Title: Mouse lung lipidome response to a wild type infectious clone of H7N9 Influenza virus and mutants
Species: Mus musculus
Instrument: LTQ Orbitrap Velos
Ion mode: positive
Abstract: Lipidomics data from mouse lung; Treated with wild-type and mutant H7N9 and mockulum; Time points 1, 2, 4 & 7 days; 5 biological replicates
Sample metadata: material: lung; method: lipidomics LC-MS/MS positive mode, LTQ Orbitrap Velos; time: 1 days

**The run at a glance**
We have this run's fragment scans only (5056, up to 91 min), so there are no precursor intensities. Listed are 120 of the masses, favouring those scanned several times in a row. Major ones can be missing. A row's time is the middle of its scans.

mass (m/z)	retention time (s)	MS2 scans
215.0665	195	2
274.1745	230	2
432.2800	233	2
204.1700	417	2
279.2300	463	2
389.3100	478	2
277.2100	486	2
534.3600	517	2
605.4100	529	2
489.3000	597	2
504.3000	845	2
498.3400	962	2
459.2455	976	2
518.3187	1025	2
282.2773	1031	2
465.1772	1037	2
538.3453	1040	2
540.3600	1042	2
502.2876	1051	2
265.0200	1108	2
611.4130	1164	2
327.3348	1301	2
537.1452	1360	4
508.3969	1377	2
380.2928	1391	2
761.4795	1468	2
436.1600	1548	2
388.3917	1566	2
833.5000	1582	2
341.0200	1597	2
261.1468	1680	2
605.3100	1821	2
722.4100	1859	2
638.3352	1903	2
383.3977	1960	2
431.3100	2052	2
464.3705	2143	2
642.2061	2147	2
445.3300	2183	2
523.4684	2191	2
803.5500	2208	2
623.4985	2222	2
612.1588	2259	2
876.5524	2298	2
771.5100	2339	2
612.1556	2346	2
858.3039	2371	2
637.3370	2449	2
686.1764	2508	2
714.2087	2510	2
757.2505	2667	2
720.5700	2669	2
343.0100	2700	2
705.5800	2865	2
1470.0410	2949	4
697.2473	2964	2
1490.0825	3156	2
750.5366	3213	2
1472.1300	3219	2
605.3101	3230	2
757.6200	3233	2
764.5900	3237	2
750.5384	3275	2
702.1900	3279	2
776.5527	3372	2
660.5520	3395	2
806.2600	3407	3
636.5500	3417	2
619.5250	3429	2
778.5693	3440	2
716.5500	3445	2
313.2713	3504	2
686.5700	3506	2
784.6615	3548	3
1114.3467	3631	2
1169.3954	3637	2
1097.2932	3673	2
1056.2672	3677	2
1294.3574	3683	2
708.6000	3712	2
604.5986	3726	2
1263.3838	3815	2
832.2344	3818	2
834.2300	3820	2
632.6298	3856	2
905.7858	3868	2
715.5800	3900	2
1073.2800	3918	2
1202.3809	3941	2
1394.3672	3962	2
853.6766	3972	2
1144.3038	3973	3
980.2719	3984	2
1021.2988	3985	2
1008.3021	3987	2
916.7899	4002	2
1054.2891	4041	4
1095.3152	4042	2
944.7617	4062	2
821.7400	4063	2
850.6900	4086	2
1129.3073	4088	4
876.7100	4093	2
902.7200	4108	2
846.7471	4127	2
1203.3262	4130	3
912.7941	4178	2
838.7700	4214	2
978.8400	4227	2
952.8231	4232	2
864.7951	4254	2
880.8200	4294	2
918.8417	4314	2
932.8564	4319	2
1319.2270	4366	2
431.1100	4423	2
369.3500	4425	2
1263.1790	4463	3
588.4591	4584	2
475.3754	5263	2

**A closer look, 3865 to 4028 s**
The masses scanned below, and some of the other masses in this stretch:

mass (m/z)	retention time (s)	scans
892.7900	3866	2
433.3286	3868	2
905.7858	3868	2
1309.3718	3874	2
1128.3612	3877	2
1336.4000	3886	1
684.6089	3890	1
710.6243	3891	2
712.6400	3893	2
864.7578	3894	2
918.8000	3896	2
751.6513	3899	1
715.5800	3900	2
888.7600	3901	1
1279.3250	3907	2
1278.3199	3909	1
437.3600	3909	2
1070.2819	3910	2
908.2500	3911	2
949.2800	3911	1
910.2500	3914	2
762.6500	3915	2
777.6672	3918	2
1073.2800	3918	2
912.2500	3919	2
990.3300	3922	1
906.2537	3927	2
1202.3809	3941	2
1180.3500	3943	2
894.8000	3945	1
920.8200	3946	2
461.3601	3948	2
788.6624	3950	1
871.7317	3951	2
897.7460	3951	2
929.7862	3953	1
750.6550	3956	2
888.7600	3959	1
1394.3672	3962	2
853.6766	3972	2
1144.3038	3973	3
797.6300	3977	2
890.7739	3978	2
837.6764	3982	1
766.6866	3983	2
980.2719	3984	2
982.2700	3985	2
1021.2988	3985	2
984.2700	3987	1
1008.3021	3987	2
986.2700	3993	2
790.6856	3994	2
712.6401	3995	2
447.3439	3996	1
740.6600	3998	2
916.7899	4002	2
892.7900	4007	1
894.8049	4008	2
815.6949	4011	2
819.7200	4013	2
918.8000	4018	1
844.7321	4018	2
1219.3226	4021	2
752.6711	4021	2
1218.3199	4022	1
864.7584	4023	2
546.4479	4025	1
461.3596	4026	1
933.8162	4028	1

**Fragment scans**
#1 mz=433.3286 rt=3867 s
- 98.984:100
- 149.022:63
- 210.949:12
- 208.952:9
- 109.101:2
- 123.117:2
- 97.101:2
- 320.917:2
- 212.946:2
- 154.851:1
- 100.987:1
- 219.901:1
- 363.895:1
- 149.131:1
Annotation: Best ion formula, uncertain: C27H45O4+. Some main peaks are unassigned, so the spectrum may be mixed.

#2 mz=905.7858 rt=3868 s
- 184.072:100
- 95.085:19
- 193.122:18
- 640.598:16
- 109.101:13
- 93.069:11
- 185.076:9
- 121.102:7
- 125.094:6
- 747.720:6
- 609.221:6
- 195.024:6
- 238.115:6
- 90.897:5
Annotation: Small ions: 109.101 C8H13+, 95.085 C7H11+, 93.069 C7H9+. No formula scored well. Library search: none.

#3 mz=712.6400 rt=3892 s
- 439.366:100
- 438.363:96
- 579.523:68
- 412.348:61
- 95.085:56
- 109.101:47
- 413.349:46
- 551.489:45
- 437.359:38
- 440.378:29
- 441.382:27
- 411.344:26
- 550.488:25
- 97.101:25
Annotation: Fragment formulas: 411.344 C25H47O4+, 109.101 C8H13+, 97.101 C7H13+, 95.085 C7H11+. Best ion formula, uncertain: C43H86NO6+.

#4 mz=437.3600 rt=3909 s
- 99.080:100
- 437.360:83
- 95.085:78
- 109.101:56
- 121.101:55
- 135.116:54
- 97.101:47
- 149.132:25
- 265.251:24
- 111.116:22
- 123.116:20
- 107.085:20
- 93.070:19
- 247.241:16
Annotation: Fragment formulas: 109.101 C8H13+, 99.080 C6H11O+, 95.085 C7H11+. Best ion formula, uncertain: C27H49O4+.

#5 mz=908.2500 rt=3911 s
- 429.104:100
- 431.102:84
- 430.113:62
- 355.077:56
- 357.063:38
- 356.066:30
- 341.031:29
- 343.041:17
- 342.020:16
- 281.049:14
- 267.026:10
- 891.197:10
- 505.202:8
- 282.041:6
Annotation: Reads as siloxane background ion. This scan alone may not settle the call.

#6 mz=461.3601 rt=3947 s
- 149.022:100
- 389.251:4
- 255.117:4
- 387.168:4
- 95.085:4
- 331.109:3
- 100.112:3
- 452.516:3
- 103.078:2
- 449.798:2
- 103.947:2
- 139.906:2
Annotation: Ion C29H49O4+, likely [M+H]+ of C29H48O4; structure open.
Ranked candidates for C29H48O4 [M+H]+:
1-O-decyl 2-O-undecyl benzene-1,2-dicarboxylate, CCCCCCCCCCCOC(=O)c1ccccc1C(=O)OCCCCCCCCCC, p=16%
2-henicosoxycarbonylbenzoic acid, CCCCCCCCCCCCCCCCCCCCCOC(=O)c1ccccc1C(=O)O, p=10%
2-O-heptan-2-yl 1-O-tetradecyl benzene-1,2-dicarboxylate, CCCCCCCCCCCCCCOC(=O)c1ccccc1C(=O)OC(C)CCCCC, p=3%
something else, p=71%

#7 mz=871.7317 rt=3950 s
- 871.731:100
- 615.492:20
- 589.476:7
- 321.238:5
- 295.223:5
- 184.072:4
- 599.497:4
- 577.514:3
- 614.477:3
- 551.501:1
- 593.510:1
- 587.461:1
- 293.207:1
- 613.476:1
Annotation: Assigned ions: 615.492 C37H68NaO5+, 589.476 C35H66NaO5+, 321.238 C18H34NaO3+. Best ion formula, uncertain: C53H100NaO7+.

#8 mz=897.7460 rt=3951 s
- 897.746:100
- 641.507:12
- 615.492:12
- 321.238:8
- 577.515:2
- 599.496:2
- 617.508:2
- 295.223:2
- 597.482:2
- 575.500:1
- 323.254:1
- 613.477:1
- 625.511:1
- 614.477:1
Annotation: Fragment formulas: 641.507 C39H70NaO5+, 615.492 C37H68NaO5+, 321.238 C18H34NaO3+. Best ion formula, uncertain: C55H102NaO7+.

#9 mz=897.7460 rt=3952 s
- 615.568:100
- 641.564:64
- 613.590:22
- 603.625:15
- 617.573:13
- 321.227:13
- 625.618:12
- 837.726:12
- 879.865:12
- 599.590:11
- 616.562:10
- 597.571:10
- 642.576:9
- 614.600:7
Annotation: Neutral losses: C2H4O2 to 837.726. Best ion formula, uncertain: C55H102NaO7+.

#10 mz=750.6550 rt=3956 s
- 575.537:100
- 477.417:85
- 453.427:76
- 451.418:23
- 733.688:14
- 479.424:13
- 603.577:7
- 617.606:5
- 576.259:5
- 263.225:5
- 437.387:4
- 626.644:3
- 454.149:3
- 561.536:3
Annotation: Composition C46H88NO6+; not identified further. This scan alone may not settle the call.

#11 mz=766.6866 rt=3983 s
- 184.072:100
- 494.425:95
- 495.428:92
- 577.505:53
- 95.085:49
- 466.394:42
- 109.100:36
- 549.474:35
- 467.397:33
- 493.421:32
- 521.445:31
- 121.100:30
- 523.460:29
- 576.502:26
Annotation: Small ions: 121.100 C9H13+, 109.100 C8H13+, 95.085 C7H11+. No formula scored well. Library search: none.

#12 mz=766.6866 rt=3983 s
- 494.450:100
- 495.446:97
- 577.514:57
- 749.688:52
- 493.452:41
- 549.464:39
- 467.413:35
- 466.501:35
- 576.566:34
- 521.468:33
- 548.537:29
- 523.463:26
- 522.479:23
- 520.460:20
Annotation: Fragment formulas: 577.514 C37H69O4+, 548.537 C36H70NO2+. Best ion formula, uncertain: C47H92NO6+.

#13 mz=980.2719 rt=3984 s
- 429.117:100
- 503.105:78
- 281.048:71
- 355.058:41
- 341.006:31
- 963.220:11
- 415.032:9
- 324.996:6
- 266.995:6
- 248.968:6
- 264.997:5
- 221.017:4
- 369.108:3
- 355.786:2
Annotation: Reads as siloxane background ion. This scan alone may not settle the call.

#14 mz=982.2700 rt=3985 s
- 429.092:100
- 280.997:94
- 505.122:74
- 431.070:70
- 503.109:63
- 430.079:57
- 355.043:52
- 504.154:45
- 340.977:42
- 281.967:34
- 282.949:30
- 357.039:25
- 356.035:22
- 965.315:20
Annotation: Reads as siloxane background ion. This scan alone may not settle the call.

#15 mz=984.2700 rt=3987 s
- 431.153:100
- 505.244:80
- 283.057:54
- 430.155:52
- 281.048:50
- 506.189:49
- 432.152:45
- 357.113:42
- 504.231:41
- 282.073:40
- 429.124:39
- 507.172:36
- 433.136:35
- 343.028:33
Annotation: Reads as siloxane background ion. This scan alone may not settle the call.

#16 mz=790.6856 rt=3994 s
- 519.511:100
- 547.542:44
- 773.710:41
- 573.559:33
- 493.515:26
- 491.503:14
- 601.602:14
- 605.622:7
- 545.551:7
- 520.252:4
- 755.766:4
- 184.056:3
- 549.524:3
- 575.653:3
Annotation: Assigned product ions: 605.622 C41H81O2+, 573.559 C39H73O2+, 547.542 C37H71O2+, 519.511 C35H67O2+. Best ion formula, uncertain: C49H92NO6+.

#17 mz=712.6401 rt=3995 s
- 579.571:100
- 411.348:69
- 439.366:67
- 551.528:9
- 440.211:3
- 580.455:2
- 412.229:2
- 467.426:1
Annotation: Composition C43H86NO6+; not identified further. This scan alone may not settle the call.

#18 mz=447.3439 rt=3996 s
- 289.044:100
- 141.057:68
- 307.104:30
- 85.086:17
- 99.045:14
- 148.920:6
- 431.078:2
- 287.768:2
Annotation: Best ion formula, uncertain: C28H47O4+. This scan alone may not settle the call. Some main peaks are unassigned, so the spectrum may be mixed.

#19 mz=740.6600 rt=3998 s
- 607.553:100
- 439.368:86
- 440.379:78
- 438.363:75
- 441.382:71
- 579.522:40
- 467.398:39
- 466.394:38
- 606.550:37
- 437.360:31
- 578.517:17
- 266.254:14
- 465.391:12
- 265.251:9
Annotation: No formula scored well. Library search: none.

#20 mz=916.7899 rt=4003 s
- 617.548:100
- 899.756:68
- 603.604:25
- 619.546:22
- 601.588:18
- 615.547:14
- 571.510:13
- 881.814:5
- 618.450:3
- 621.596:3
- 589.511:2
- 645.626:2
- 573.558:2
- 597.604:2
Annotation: Best ion formula, uncertain: C57H106NO7+.

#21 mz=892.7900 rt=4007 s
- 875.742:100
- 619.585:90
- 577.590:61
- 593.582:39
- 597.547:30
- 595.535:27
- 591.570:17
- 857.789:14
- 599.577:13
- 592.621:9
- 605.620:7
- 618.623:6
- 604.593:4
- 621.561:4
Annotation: Best ion formula, uncertain: C55H106NO7+. Another ion of the same compound would help confirm this.

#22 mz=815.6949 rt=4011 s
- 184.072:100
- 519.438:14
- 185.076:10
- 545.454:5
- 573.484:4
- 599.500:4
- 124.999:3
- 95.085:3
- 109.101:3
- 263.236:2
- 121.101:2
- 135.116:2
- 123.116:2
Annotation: sphingomyelin; SM 42:1;O2; C47H95N2O6P; [M+H]+. Sum composition; the individual chains are not resolved.

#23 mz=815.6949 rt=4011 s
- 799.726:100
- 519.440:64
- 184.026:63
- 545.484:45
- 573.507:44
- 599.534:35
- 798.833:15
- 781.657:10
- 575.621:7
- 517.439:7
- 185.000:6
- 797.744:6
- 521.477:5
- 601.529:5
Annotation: Assigned product ions: 781.657 C46H90N2O5P+, 575.621 C39H79N2+, 521.477 C29H66N2O3P+, 185.000 C7H6O4P+. Best ion formula, uncertain: C47H96N2O6P+.

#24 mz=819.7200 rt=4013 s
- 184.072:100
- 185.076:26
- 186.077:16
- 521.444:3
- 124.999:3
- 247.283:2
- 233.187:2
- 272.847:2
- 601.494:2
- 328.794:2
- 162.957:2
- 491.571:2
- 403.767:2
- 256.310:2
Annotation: Tentatively the lipid SM 42:0;O2 (C47H97N2O6P, [M+H]+). What was isolated is the M+2 isotope of that ion.

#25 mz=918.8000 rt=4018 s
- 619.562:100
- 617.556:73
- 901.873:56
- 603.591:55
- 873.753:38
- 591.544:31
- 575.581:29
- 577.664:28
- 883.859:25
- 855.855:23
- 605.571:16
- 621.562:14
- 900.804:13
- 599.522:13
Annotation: Best ion formula, uncertain: C57H106NO7+. What was isolated is the M+2 isotope of that ion.

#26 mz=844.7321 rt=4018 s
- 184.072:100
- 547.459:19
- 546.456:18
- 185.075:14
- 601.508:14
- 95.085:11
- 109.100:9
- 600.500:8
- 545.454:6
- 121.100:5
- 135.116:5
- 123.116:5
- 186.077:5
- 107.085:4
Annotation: Small ions: 135.116 C10H15+, 123.116 C9H15+, 121.100 C9H13+, 109.100 C8H13+, 95.085 C7H11+. No formula scored well. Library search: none.

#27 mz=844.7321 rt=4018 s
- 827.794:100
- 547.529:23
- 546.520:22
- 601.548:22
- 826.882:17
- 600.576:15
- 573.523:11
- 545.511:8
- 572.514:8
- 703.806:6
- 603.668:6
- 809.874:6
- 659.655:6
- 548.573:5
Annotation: Assigned product ions: 573.523 C38H69O3+, 546.520 C36H68NO2+. Best ion formula, uncertain: C53H98NO6+. Some main peaks are unassigned, so the spectrum may be mixed.

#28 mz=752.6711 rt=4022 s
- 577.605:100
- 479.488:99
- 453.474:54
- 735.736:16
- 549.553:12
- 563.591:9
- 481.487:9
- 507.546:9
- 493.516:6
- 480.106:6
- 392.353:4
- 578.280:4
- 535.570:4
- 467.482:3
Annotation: Composition C46H90NO6+; not identified further. This scan alone may not settle the call.

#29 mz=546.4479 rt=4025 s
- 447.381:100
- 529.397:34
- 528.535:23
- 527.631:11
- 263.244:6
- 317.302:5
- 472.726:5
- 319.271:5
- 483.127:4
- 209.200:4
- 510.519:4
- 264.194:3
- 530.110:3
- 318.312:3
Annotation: Best ion formula, uncertain: C34H60NO4+.

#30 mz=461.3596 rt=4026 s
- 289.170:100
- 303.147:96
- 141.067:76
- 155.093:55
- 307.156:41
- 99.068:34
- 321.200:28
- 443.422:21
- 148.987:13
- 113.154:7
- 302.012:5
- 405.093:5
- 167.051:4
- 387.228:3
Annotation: Composition C29H49O4+; not identified further. This scan alone may not settle the call. Some main peaks are unassigned, so the spectrum may be mixed.

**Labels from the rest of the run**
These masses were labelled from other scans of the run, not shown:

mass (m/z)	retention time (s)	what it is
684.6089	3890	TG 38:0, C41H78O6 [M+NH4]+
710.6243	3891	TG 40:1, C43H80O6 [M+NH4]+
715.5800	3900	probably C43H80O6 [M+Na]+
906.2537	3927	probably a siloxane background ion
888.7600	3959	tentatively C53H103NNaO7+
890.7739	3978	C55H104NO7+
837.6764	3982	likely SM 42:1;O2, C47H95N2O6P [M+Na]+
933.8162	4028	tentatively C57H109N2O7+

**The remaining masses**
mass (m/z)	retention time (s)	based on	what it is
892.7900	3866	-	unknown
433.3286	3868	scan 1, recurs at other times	tentatively C27H45O4+ (the spectrum may be mixed) (perhaps background, or a peak's tail)
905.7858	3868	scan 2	unknown
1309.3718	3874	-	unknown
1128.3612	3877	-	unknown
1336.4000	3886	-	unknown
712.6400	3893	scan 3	tentatively C43H86NO6+
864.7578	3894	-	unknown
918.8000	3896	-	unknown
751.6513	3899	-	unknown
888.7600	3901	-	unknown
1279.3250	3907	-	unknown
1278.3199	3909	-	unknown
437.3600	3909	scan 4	tentatively C27H49O4+
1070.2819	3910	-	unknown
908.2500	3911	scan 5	probably a siloxane background ion
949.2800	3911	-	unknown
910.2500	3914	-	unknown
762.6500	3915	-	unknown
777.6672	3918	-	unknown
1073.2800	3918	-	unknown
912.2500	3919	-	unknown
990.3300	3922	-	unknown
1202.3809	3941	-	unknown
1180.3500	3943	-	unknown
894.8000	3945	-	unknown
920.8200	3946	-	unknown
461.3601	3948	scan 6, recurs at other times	probably C29H48O4 [M+H]+ (perhaps background, or a peak's tail)
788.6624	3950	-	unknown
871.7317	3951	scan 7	tentatively C53H100NaO7+
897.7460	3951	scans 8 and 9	tentatively C55H102NaO7+
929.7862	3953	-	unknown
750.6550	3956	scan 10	probably C46H88NO6+
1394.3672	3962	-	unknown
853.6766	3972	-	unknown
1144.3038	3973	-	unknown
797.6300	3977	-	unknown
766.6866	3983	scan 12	tentatively C47H92NO6+
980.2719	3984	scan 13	probably a siloxane background ion
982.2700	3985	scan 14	probably a siloxane background ion
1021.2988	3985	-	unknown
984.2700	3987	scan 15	probably a siloxane background ion
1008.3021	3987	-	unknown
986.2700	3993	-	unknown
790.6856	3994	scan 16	tentatively C49H92NO6+
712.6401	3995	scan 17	probably C43H86NO6+
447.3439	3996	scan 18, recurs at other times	tentatively C28H47O4+ (the spectrum may be mixed) (perhaps background, or a peak's tail)
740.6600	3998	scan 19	unknown
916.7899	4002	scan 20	tentatively C57H106NO7+
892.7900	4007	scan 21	tentatively C55H106NO7+
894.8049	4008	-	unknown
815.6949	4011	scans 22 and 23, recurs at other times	SM 42:1;O2, C47H95N2O6P [M+H]+ (perhaps background, or a peak's tail)
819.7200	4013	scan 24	perhaps an isotope peak of C47H98N2O6P+
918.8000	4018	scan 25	perhaps an isotope peak of C57H106NO7+
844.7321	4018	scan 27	tentatively C53H98NO6+ (the spectrum may be mixed)
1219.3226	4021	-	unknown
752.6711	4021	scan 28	probably C46H90NO6+
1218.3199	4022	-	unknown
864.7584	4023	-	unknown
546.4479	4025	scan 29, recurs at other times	tentatively C34H60NO4+ (perhaps background, or a peak's tail)
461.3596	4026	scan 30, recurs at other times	probably C29H49O4+ (the spectrum may be mixed) (perhaps background, or a peak's tail)